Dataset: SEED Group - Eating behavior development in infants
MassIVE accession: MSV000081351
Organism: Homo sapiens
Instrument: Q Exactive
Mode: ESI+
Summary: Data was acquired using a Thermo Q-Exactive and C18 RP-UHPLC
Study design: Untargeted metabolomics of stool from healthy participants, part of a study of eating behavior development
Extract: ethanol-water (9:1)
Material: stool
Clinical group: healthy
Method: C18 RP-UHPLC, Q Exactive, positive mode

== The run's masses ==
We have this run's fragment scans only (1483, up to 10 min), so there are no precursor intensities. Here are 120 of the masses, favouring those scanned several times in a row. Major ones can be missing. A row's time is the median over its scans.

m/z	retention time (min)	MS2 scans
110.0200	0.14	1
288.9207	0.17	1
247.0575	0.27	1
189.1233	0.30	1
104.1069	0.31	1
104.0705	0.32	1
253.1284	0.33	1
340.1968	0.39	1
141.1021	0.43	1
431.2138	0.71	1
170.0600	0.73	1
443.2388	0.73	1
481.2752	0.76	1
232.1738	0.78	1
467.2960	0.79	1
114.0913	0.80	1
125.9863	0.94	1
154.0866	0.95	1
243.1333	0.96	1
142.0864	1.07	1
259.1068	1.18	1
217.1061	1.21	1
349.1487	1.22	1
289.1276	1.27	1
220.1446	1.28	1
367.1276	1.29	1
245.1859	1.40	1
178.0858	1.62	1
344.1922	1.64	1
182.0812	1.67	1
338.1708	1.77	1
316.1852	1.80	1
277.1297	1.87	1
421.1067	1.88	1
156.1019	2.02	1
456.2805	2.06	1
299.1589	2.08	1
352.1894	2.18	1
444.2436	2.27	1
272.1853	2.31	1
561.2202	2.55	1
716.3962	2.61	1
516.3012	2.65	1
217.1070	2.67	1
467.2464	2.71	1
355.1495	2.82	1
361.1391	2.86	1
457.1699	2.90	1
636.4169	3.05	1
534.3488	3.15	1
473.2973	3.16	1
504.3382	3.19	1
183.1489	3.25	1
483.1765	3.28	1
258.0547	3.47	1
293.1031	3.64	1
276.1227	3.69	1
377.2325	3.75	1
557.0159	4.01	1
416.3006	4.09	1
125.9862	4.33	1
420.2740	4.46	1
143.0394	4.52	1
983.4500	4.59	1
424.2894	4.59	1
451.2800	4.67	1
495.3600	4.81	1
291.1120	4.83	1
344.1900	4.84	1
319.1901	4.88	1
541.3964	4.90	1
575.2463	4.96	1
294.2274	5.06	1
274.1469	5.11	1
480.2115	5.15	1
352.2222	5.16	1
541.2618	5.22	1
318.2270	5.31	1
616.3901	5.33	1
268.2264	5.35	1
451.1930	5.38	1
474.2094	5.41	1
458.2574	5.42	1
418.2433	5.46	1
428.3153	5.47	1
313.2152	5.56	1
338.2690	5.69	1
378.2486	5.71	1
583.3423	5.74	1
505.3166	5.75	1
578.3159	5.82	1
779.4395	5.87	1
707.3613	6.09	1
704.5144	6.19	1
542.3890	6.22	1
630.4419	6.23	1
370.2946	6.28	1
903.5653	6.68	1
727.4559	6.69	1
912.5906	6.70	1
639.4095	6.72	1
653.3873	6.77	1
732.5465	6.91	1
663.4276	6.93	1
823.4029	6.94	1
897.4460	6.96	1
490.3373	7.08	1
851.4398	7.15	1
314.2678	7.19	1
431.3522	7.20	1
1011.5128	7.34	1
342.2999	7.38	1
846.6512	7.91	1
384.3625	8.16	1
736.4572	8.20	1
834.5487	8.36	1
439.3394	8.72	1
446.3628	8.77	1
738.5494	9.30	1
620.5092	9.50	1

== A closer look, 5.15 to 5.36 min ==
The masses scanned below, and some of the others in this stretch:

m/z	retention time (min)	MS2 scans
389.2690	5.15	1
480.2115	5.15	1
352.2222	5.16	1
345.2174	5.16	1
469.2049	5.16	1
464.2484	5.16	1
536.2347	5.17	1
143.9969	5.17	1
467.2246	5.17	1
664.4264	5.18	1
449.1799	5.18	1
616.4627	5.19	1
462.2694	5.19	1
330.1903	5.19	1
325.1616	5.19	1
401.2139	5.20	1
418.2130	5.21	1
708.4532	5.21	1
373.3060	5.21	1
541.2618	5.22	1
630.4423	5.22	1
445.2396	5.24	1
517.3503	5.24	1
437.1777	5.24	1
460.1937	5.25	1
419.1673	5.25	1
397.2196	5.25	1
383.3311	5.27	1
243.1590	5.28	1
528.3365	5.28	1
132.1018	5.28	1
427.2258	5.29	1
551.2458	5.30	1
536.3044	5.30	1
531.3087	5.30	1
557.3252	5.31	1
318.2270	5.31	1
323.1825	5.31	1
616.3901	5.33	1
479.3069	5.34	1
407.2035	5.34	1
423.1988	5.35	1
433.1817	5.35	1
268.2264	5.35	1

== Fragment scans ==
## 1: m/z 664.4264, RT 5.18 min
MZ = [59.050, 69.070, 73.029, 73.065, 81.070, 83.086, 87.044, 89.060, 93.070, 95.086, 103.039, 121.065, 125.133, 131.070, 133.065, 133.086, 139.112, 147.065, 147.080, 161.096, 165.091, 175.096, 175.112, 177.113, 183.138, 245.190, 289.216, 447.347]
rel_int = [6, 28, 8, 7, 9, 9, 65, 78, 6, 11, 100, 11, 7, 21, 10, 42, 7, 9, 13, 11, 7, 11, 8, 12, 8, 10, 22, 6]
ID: Ion C33H62NO12+, likely [M+NH4]+ of C33H58O12; structure open. Likely class: Benzene and substituted derivatives.
Peaks:
59.050 C3H7O+
69.070 C5H9+
73.029 C3H5O2+
73.065 C4H9O+
81.070 C6H9+
83.086 C6H11+
87.044 C4H7O2+
89.060 C4H9O2+
93.070 C7H9+
95.086 C7H11+
103.039 C4H7O3+
121.065 C8H9O+
125.133 C9H17+
131.070 C6H11O3+
133.065 C9H9O+
139.112 C9H15O+
147.065 C6H11O4+
147.080 C10H11O+
161.096 C11H13O+
165.091 C10H13O2+
175.096 C8H15O4+
175.112 C12H15O+
177.113 C8H17O4+
183.138 C11H19O2+
245.190 C17H25O+
289.216 C19H29O2+

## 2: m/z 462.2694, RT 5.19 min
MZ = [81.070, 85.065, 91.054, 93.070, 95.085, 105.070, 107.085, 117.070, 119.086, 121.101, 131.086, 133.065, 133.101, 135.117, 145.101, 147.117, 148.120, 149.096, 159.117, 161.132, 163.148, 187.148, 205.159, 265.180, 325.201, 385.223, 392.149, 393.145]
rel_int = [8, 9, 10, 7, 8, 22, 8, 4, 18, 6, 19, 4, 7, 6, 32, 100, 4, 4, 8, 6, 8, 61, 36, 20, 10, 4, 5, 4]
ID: Ion C22H40NO9+, likely [M+NH4]+ of C22H36O9; structure open. Likely class: Carboxylic acids and derivatives.
Peaks:
81.070 C6H9+
85.065 C5H9O+
91.054 C7H7+
93.070 C7H9+
95.085 C7H11+
105.070 C8H9+
107.085 C8H11+
119.086 C9H11+
121.101 C9H13+
131.086 C10H11+
133.065 C9H9O+
135.117 C10H15+
145.101 C11H13+
147.117 C11H15+
149.096 C10H13O+
159.117 C12H15+
161.132 C12H17+
163.148 C12H19+
187.148 C14H19+
205.159 C14H21O+
265.180 C16H25O3+
325.201 C18H29O5+

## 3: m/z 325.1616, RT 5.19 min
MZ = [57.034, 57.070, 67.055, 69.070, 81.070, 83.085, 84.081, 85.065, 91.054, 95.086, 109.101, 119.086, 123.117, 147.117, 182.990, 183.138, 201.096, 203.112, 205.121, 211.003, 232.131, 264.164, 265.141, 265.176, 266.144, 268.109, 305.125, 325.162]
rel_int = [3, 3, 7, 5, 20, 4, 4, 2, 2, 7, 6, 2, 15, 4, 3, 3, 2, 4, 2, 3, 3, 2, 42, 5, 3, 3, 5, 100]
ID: Ion C15H26NaO6+, likely [M+Na]+ of C15H26O6; structure open.
Chance of each structure for C15H26O6 [M+Na]+:
(3,6-diacetyloxy-2,4-dimethylheptyl) acetate, CC(=O)OCC(C)C(OC(C)=O)C(C)CC(C)OC(C)=O, p=0.05
[(3R,4S,6R)-4,6-diacetyloxy-7-methyloctan-3-yl] acetate, CCC(OC(C)=O)C(CC(OC(C)=O)C(C)C)OC(C)=O, p=0.04
CCCCCC(OC(C)=O)C(CCOC(C)=O)OC(C)=O (in silico), p=0.03
not listed, p=0.88
Peaks:
57.034 C3H5O+
57.070 C4H9+
67.055 C5H7+
69.070 C5H9+
81.070 C6H9+
83.085 C6H11+
85.065 C5H9O+
91.054 C7H7+
95.086 C7H11+
109.101 C8H13+
119.086 C9H11+
123.117 C9H15+
147.117 C11H15+
182.990 C5H4NaO6+
183.138 C11H19O2+
205.121 C11H18NaO2+
265.141 C13H22NaO4+
325.162 C15H26NaO6+ (precursor)

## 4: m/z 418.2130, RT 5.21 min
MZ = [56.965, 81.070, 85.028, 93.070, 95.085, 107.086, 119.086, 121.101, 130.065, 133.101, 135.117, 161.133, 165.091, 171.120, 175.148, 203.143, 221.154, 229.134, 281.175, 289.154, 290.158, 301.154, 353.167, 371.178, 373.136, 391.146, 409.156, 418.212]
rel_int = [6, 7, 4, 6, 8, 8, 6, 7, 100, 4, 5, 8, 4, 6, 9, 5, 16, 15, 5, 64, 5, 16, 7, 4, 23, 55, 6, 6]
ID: Ion C25H28N3O3+, likely [M+H]+ of C25H27N3O3; structure open.
Peaks:
81.070 C6H9+
85.028 C4H5O2+
93.070 C7H9+
95.085 C7H11+
107.086 C8H11+
119.086 C9H11+
121.101 C9H13+
130.065 C9H8N+
135.117 C10H15+
161.133 C12H17+
165.091 C10H13O2+
175.148 C13H19+
203.143 C14H19O+
221.154 C14H21O2+
229.134 C14H17N2O+
289.154 C16H21N2O3+
301.154 C17H21N2O3+
353.167 C24H21N2O+
418.212 C25H28N3O3+ (precursor)

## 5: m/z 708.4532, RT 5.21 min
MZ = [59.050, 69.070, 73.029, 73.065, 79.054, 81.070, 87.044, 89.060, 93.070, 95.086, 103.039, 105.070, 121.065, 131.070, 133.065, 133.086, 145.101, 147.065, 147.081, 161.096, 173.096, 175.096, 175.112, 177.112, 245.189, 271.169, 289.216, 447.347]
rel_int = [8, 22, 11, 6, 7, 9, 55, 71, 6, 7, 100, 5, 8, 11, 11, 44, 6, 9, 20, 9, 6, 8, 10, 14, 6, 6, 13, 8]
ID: Ranked ion formulas (unconfirmed): C35H66NO13+ 0.58. If right, neutral C35H62O13, [M+NH4]+. Assuming C35H66NO13+: assigned product ions: 289.216 C19H29O2+, 271.169 C18H23O2+, 245.189 C17H25O+, 177.112 C8H17O4+, 175.112 C12H15O+, 175.096 C8H15O4+, 173.096 C12H13O+, 161.096 C11H13O+, 147.081 C10H11O+, 147.065 C6H11O4+, 145.101 C11H13+, 133.065 C9H9O+, 131.070 C6H11O3+, 121.065 C8H9O+, 105.070 C8H9+, 103.039 C4H7O3+, 95.086 C7H11+, 93.070 C7H9+, 89.060 C4H9O2+, 87.044 C4H7O2+, 81.070 C6H9+, 79.054 C6H7+, 73.065 C4H9O+, 73.029 C3H5O2+, 69.070 C5H9+, 59.050 C3H7O+. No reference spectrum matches.

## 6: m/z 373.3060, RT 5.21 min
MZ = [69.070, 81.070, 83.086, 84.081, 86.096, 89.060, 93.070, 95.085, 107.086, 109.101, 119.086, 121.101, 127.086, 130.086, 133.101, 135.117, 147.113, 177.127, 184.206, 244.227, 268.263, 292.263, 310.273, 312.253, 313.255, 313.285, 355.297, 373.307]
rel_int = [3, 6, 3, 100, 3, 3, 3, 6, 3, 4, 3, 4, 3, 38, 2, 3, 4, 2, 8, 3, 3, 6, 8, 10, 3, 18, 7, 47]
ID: Ion C20H41N2O4+, likely [M+H]+ of C20H40N2O4; structure open.
Peaks:
81.070 C6H9+
84.081 C5H10N+
95.085 C7H11+
130.086 C6H12NO2+
147.113 C6H15N2O2+
184.206 C12H26N+
292.263 C19H34NO+
310.273 C19H36NO2+
312.253 C18H34NO3+
313.285 C18H37N2O2+
355.297 C20H39N2O3+
373.307 C20H41N2O4+ (precursor)

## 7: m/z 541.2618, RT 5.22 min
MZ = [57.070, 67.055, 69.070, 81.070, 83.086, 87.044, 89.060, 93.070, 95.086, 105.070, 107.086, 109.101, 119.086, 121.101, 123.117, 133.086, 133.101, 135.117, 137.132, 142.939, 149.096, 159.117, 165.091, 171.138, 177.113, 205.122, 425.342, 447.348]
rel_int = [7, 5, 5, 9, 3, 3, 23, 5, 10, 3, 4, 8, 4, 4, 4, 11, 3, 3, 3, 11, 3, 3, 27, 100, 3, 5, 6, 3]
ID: Ion formula probably C25H42NaO11+. This ion alone may not settle the call.
Peaks:
57.070 C4H9+
67.055 C5H7+
69.070 C5H9+
81.070 C6H9+
89.060 C4H9O2+
93.070 C7H9+
95.086 C7H11+
109.101 C8H13+
123.117 C9H15+
165.091 C10H13O2+
171.138 C10H19O2+
205.122 C13H17O2+

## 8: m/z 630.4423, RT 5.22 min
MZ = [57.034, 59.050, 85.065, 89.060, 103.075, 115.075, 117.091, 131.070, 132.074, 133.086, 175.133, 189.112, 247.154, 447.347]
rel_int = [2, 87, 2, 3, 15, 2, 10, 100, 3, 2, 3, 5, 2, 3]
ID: Ion C30H64NO12+, likely [M+NH4]+ of C30H60O12; structure open.
Chance of each structure for C30H60O12 [M+NH4]+:
CC(O)COC(C)COC(C)COC(C)COC(C)COC(C)COC(C)COC(C)COC(C)COC(C)C(=O)O (in silico), p=0.11
CC(O)COC(C)COC(C)COC(C)COC(C)COC(C)COC(C)COC(C)COC(C)COCCC(=O)O, p=0.04
not listed, p=0.85
Peaks:
59.050 C3H7O+
103.075 C5H11O2+
117.091 C6H13O2+
131.070 C6H11O3+
189.112 C9H17O4+

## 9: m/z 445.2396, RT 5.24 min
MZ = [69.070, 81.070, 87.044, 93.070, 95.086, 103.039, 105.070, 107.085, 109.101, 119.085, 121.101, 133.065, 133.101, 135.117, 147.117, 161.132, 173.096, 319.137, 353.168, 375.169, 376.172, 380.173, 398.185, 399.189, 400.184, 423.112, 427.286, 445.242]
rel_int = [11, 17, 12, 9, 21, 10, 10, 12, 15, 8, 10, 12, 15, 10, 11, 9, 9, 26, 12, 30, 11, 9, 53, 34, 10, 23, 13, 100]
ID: Mass differences fit C2H7N to 400.184. Fragments with one fitting formula: 161.132 C12H17+, 147.117 C11H15+, 135.117 C10H15+, 121.101 C9H13+, 119.085 C9H11+, 109.101 C8H13+, 107.085 C8H11+, 105.070 C8H9+, 103.039 C4H7O3+, 95.086 C7H11+, 93.070 C7H9+, 87.044 C4H7O2+, 81.070 C6H9+, 69.070 C5H9+. Formula: undetermined. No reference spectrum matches.

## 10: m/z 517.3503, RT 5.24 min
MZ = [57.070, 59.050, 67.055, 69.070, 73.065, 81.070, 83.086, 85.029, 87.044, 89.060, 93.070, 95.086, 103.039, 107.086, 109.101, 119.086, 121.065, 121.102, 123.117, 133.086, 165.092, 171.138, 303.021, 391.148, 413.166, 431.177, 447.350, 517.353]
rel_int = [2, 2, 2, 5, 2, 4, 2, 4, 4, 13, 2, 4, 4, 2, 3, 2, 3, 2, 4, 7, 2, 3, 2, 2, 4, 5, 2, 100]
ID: Ion C29H50NaO6+, likely [M+Na]+ of C29H50O6; structure open. This ion alone may not settle the call.
Peaks:
57.070 C4H9+
59.050 C3H7O+
67.055 C5H7+
69.070 C5H9+
73.065 C4H9O+
81.070 C6H9+
83.086 C6H11+
85.029 C4H5O2+
87.044 C4H7O2+
93.070 C7H9+
95.086 C7H11+
103.039 C4H7O3+
107.086 C8H11+
109.101 C8H13+
119.086 C9H11+
121.065 C8H9O+
121.102 C9H13+
123.117 C9H15+
165.092 C10H13O2+
171.138 C10H19O2+
517.353 C29H50NaO6+ (precursor)

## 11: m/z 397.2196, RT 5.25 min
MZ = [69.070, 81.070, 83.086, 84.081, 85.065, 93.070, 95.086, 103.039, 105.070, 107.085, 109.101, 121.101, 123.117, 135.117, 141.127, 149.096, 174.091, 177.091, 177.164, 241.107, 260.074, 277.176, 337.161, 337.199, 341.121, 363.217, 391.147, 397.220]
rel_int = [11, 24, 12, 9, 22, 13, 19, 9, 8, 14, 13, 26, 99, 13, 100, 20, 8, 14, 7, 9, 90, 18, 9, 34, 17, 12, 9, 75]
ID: Ion C19H34NaO7+, likely [M+Na]+ of C19H34O7; structure open. This scan alone may not settle the call.
Peaks:
69.070 C5H9+
81.070 C6H9+
83.086 C6H11+
85.065 C5H9O+
93.070 C7H9+
95.086 C7H11+
103.039 C4H7O3+
105.070 C8H9+
107.085 C8H11+
109.101 C8H13+
121.101 C9H13+
123.117 C9H15+
135.117 C10H15+
141.127 C9H17O+
149.096 C10H13O+
177.091 C11H13O2+
177.164 C13H21+
241.107 C12H17O5+
277.176 C15H26NaO3+
337.161 C16H26NaO6+
337.199 C17H30NaO5+
397.220 C19H34NaO7+ (precursor)

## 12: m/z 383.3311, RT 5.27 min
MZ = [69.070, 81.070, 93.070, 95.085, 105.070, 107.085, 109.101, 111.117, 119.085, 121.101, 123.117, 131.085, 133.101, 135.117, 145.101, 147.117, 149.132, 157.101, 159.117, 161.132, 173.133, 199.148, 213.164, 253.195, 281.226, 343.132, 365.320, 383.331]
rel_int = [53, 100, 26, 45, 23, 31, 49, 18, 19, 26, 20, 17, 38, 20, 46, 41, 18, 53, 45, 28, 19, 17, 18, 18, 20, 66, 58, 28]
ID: Ion formula C27H43O+; adduct and structure open. Likely class: Steroids and steroid derivatives.
Peaks:
69.070 C5H9+
81.070 C6H9+
93.070 C7H9+
95.085 C7H11+
105.070 C8H9+
107.085 C8H11+
109.101 C8H13+
111.117 C8H15+
119.085 C9H11+
121.101 C9H13+
123.117 C9H15+
131.085 C10H11+
135.117 C10H15+
145.101 C11H13+
147.117 C11H15+
149.132 C11H17+
157.101 C12H13+
159.117 C12H15+
161.132 C12H17+
173.133 C13H17+
199.148 C15H19+
213.164 C16H21+
253.195 C19H25+
281.226 C21H29+
365.320 C27H41+
383.331 C27H43O+ (precursor)

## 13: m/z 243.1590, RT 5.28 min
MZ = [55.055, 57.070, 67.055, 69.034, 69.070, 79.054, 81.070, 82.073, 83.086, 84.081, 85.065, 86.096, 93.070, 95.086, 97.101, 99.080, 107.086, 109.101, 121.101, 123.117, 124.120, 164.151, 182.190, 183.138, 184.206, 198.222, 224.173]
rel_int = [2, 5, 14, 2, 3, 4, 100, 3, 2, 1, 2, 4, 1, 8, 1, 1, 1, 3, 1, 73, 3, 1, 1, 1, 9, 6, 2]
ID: Ion C13H23O4+, likely [M+H]+ of C13H22O4; structure open.
Peaks:
57.070 C4H9+
67.055 C5H7+
81.070 C6H9+
95.086 C7H11+
123.117 C9H15+

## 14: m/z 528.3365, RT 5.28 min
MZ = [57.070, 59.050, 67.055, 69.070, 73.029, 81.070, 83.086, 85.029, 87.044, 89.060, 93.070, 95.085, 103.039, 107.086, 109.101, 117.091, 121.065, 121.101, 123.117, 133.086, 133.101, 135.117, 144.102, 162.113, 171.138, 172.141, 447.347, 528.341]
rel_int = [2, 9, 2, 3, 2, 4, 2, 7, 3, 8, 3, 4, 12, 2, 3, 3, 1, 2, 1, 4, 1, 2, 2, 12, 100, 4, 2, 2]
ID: Tentatively CCCCCCCC(=O)OCCOCCOCCOCCOCCOCCOCCOCC(=O)O (C24H46O11, [M+NH4]+). Likely class: Carboxylic acids and derivatives.
Chance of each structure for C24H46O11 [M+NH4]+:
CCCCCCCC(=O)OCCOCCOCCOCCOCCOCCOCCOCC(=O)O, p=0.55
CCCCC(CC)C(=O)OCCOCCOCCOCCOCCOCCOCCOCC(=O)O, p=0.06
not listed, p=0.39
Peaks:
59.050 C3H7O+
81.070 C6H9+
85.029 C4H5O2+
89.060 C4H9O2+
95.085 C7H11+
103.039 C4H7O3+
162.113 C7H16NO3+
171.138 C10H19O2+
528.341 C24H50NO11+ (precursor)

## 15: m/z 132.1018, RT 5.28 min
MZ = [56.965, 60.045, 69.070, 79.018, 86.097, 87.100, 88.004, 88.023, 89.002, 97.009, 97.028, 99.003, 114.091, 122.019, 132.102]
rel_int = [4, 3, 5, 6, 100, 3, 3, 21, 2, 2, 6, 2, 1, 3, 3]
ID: Tentatively Leucine, CC(C)CC(N)C(=O)O or a related isomer (C6H13NO2, [M+H]+). Likely class: Carboxylic acids and derivatives.
Peaks:
69.070 C5H9+
86.097 C5H12N+
132.102 C6H14NO2+ (precursor)

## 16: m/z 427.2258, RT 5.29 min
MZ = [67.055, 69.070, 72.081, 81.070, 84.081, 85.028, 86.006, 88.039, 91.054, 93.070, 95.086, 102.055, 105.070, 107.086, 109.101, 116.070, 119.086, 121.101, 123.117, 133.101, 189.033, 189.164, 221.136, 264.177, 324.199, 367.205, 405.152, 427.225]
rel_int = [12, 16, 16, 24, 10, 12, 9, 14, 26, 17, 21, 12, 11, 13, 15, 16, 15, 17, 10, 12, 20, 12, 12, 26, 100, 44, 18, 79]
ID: Mass differences fit C2H4O2 to 367.205. Fragments with one fitting formula: 123.117 C9H15+, 121.101 C9H13+, 119.086 C9H11+, 116.070 C5H10NO2+, 109.101 C8H13+, 107.086 C8H11+, 105.070 C8H9+, 102.055 C4H8NO2+, 95.086 C7H11+, 93.070 C7H9+, 91.054 C7H7+, 88.039 C3H6NO2+, 85.028 C4H5O2+, 84.081 C5H10N+, 81.070 C6H9+, 72.081 C4H10N+, 69.070 C5H9+, 67.055 C5H7+. Ranked ion formulas (unconfirmed): C21H35N2O5S+ 0.33. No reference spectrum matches.

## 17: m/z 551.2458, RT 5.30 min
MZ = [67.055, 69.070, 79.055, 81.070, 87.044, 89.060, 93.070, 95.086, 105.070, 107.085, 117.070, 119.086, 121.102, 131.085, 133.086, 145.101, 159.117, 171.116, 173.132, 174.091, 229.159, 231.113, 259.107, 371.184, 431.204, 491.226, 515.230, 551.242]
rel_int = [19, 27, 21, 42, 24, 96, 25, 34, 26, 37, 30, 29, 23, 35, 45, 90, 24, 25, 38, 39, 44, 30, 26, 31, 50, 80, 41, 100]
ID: Mass differences fit C2H4O2 to 491.226, C6H12O6 to 371.184. Fragments with one fitting formula: 173.132 C13H17+, 171.116 C13H15+, 159.117 C12H15+, 145.101 C11H13+, 131.085 C10H11+, 121.102 C9H13+, 119.086 C9H11+, 117.070 C9H9+, 107.085 C8H11+, 105.070 C8H9+, 95.086 C7H11+, 93.070 C7H9+, 89.060 C4H9O2+, 87.044 C4H7O2+, 81.070 C6H9+, 79.055 C6H7+, 69.070 C5H9+, 67.055 C5H7+. Ranked ion formulas (unconfirmed): C23H39N2O13+ 0.28. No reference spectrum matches.

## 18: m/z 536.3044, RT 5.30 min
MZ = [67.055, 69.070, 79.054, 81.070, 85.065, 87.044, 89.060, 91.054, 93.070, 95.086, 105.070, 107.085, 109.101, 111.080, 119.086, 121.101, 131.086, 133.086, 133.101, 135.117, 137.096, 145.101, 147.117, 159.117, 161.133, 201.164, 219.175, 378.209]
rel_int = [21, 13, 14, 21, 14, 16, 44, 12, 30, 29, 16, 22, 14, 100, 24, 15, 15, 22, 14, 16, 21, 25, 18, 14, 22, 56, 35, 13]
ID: Ion C25H46NO11+, likely [M+NH4]+ of C25H42O11; structure open.
Peaks:
67.055 C5H7+
69.070 C5H9+
79.054 C6H7+
81.070 C6H9+
85.065 C5H9O+
87.044 C4H7O2+
89.060 C4H9O2+
91.054 C7H7+
93.070 C7H9+
95.086 C7H11+
105.070 C8H9+
107.085 C8H11+
109.101 C8H13+
111.080 C7H11O+
119.086 C9H11+
121.101 C9H13+
131.086 C10H11+
135.117 C10H15+
137.096 C9H13O+
145.101 C11H13+
147.117 C11H15+
159.117 C12H15+
161.133 C12H17+
201.164 C15H21+
219.175 C15H23O+

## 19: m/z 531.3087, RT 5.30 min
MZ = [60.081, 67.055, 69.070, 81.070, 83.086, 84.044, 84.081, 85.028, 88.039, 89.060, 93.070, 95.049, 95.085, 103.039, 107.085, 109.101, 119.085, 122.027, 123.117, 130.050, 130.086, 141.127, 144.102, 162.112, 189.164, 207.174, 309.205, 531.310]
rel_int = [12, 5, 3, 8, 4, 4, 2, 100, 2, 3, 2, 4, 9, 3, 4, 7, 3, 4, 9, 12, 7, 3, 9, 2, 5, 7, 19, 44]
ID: Fragments with one fitting formula: 130.086 C6H12NO2+, 130.050 C5H8NO3+, 123.117 C9H15+, 109.101 C8H13+, 95.085 C7H11+, 85.028 C4H5O2+, 81.070 C6H9+, 60.081 C3H10N+. Ranked ion formulas (unconfirmed): C26H47N2O7S+ 0.28. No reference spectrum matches.

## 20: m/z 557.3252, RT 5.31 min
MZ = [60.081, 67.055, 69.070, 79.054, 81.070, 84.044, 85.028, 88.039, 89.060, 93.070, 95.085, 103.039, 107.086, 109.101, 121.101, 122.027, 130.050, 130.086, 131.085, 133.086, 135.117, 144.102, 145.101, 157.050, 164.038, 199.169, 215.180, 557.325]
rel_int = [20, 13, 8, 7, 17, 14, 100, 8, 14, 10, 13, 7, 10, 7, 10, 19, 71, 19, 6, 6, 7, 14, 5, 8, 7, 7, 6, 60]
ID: Fragments with one fitting formula: 145.101 C11H13+, 135.117 C10H15+, 131.085 C10H11+, 130.086 C6H12NO2+, 130.050 C5H8NO3+, 121.101 C9H13+, 109.101 C8H13+, 107.086 C8H11+, 103.039 C4H7O3+, 95.085 C7H11+, 93.070 C7H9+, 89.060 C4H9O2+, 88.039 C3H6NO2+, 85.028 C4H5O2+, 84.044 C4H6NO+, 81.070 C6H9+, 79.054 C6H7+, 69.070 C5H9+, 67.055 C5H7+, 60.081 C3H10N+. Ranked ion formulas (unconfirmed): C28H49N2O7S+ 0.13. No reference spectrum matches.

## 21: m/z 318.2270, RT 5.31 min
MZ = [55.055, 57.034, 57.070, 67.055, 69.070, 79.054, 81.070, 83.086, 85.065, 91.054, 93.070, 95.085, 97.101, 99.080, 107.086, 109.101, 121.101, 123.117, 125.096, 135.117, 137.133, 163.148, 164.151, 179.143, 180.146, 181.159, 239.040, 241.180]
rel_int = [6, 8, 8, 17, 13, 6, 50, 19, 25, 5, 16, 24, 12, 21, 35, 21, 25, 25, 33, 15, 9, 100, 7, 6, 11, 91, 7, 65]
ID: Ion C16H32NO5+, likely [M+NH4]+ of C16H28O5; structure open.
Peaks:
55.055 C4H7+
57.034 C3H5O+
57.070 C4H9+
67.055 C5H7+
69.070 C5H9+
79.054 C6H7+
81.070 C6H9+
83.086 C6H11+
85.065 C5H9O+
91.054 C7H7+
93.070 C7H9+
95.085 C7H11+
97.101 C7H13+
99.080 C6H11O+
107.086 C8H11+
109.101 C8H13+
121.101 C9H13+
123.117 C9H15+
125.096 C8H13O+
135.117 C10H15+
137.133 C10H17+
163.148 C12H19+
181.159 C12H21O+
241.180 C14H25O3+

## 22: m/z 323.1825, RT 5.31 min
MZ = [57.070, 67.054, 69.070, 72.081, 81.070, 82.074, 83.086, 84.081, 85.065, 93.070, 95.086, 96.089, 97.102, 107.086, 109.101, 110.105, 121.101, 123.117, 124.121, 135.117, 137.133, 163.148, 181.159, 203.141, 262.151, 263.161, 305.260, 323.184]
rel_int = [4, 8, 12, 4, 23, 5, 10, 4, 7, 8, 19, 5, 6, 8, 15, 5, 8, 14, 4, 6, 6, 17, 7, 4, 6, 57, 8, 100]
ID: Appears at about the same time as scan 21, and together they fit one molecule, C16H28O5, as [M+NH4]+ there and [M+Na]+ here. The ion is then C16H28NaO5+.
Peaks:
57.070 C4H9+
67.054 C5H7+
69.070 C5H9+
81.070 C6H9+
83.086 C6H11+
85.065 C5H9O+
93.070 C7H9+
95.086 C7H11+
97.102 C7H13+
107.086 C8H11+
109.101 C8H13+
121.101 C9H13+
123.117 C9H15+
135.117 C10H15+
137.133 C10H17+
163.148 C12H19+
181.159 C12H21O+
203.141 C12H20NaO+
263.161 C14H24NaO3+
323.184 C16H28NaO5+ (precursor)

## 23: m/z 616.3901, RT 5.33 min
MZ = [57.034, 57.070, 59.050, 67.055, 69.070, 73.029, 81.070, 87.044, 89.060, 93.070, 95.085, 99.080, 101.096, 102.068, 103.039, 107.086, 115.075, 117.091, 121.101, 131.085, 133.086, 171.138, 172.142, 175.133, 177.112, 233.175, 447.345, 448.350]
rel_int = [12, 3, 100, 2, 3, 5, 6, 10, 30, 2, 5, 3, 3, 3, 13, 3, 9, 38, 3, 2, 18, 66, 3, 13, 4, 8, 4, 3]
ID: Likely CCCCCCCC(=O)OCCOCCOCCOCCOCCOCCOCCOCCOCCOCC(=O)O (C28H54O13, [M+NH4]+). Likely class: Carboxylic acids and derivatives.
Chance of each structure for C28H54O13 [M+NH4]+:
CCCCCCCC(=O)OCCOCCOCCOCCOCCOCCOCCOCCOCCOCC(=O)O, p=0.71
CCCCC(CC)C(=O)OCCOCCOCCOCCOCCOCCOCCOCCOCCOCC(=O)O, p=0.04
not listed, p=0.25
Peaks:
57.034 C3H5O+
59.050 C3H7O+
73.029 C3H5O2+
81.070 C6H9+
87.044 C4H7O2+
89.060 C4H9O2+
95.085 C7H11+
103.039 C4H7O3+ (*CCOCC(=O)O)
115.075 C6H11O2+
117.091 C6H13O2+
171.138 C10H19O2+ (*CCOC(=O)CCCCCCC)
175.133 C9H19O3+
177.112 C8H17O4+
233.175 C12H25O4+ (*OCCOCCOC(=O)CCCCCCC)

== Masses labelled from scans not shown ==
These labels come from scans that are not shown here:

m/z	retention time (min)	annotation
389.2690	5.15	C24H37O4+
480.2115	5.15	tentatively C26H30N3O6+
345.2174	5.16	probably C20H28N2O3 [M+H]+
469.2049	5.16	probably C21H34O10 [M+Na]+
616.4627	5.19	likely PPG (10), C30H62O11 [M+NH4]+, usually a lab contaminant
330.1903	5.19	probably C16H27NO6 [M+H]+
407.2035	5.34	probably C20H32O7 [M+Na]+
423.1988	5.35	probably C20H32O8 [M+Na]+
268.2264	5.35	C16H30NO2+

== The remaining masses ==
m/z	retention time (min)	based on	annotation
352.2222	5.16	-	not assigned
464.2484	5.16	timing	probably [M+NH4]+ of the molecule that gives 469.2049 (C21H34O10)
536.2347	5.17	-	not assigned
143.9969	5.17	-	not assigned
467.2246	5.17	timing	probably [M+Na]+ of the molecule that gives 462.2694 (C22H36O9)
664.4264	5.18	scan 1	probably C33H58O12 [M+NH4]+
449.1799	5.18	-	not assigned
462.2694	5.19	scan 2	probably C22H36O9 [M+NH4]+
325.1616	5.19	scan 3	probably C15H26O6 [M+Na]+
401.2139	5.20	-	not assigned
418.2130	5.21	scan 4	probably C25H27N3O3 [M+H]+
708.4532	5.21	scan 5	not assigned
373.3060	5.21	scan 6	probably C20H40N2O4 [M+H]+
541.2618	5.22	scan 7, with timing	probably [M+Na]+ of the molecule that gives 536.3044 (C25H42O11)
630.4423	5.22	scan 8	probably C30H60O12 [M+NH4]+
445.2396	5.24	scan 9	not assigned
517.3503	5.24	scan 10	probably C29H50O6 [M+Na]+
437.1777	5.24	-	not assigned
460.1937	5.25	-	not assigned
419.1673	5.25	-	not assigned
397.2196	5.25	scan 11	probably C19H34O7 [M+Na]+
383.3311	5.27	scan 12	C27H43O+
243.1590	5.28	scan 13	probably C13H22O4 [M+H]+
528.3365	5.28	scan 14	tentatively CCCCCCCC(=O)OCCOCCOCCOCCOCCOCCOCCOCC(=O)O, C24H46O11 [M+NH4]+, usually a lab contaminant
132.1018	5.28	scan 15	tentatively Leucine or an isomer, C6H13NO2 [M+H]+
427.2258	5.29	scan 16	not assigned
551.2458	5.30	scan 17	not assigned
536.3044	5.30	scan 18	probably C25H42O11 [M+NH4]+
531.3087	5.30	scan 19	not assigned
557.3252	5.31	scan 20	not assigned
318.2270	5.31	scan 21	probably C16H28O5 [M+NH4]+
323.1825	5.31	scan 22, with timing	probably [M+Na]+ of the molecule that gives 318.2270 (C16H28O5)
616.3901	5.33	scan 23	likely CCCCCCCC(=O)OCCOCCOCCOCCOCCOCCOCCOCCOCCOCC(=O)O, C28H54O13 [M+NH4]+, usually a lab contaminant
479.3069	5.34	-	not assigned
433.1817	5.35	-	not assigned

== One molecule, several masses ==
- At 5.16 min, 2 masses probably come from one molecule, C21H34O10: 469.2049 [M+Na]+ and 464.2484 [M+NH4]+.
- At 5.19 min, 2 masses probably come from one molecule, C22H36O9: 462.2694 [M+NH4]+ and 467.2246 [M+Na]+.
- At 5.30 min, 2 masses probably come from one molecule, C25H42O11: 536.3044 [M+NH4]+ and 541.2618 [M+Na]+.
- At 5.31 min, 2 masses probably come from one molecule, C16H28O5: 318.2270 [M+NH4]+ and 323.1825 [M+Na]+.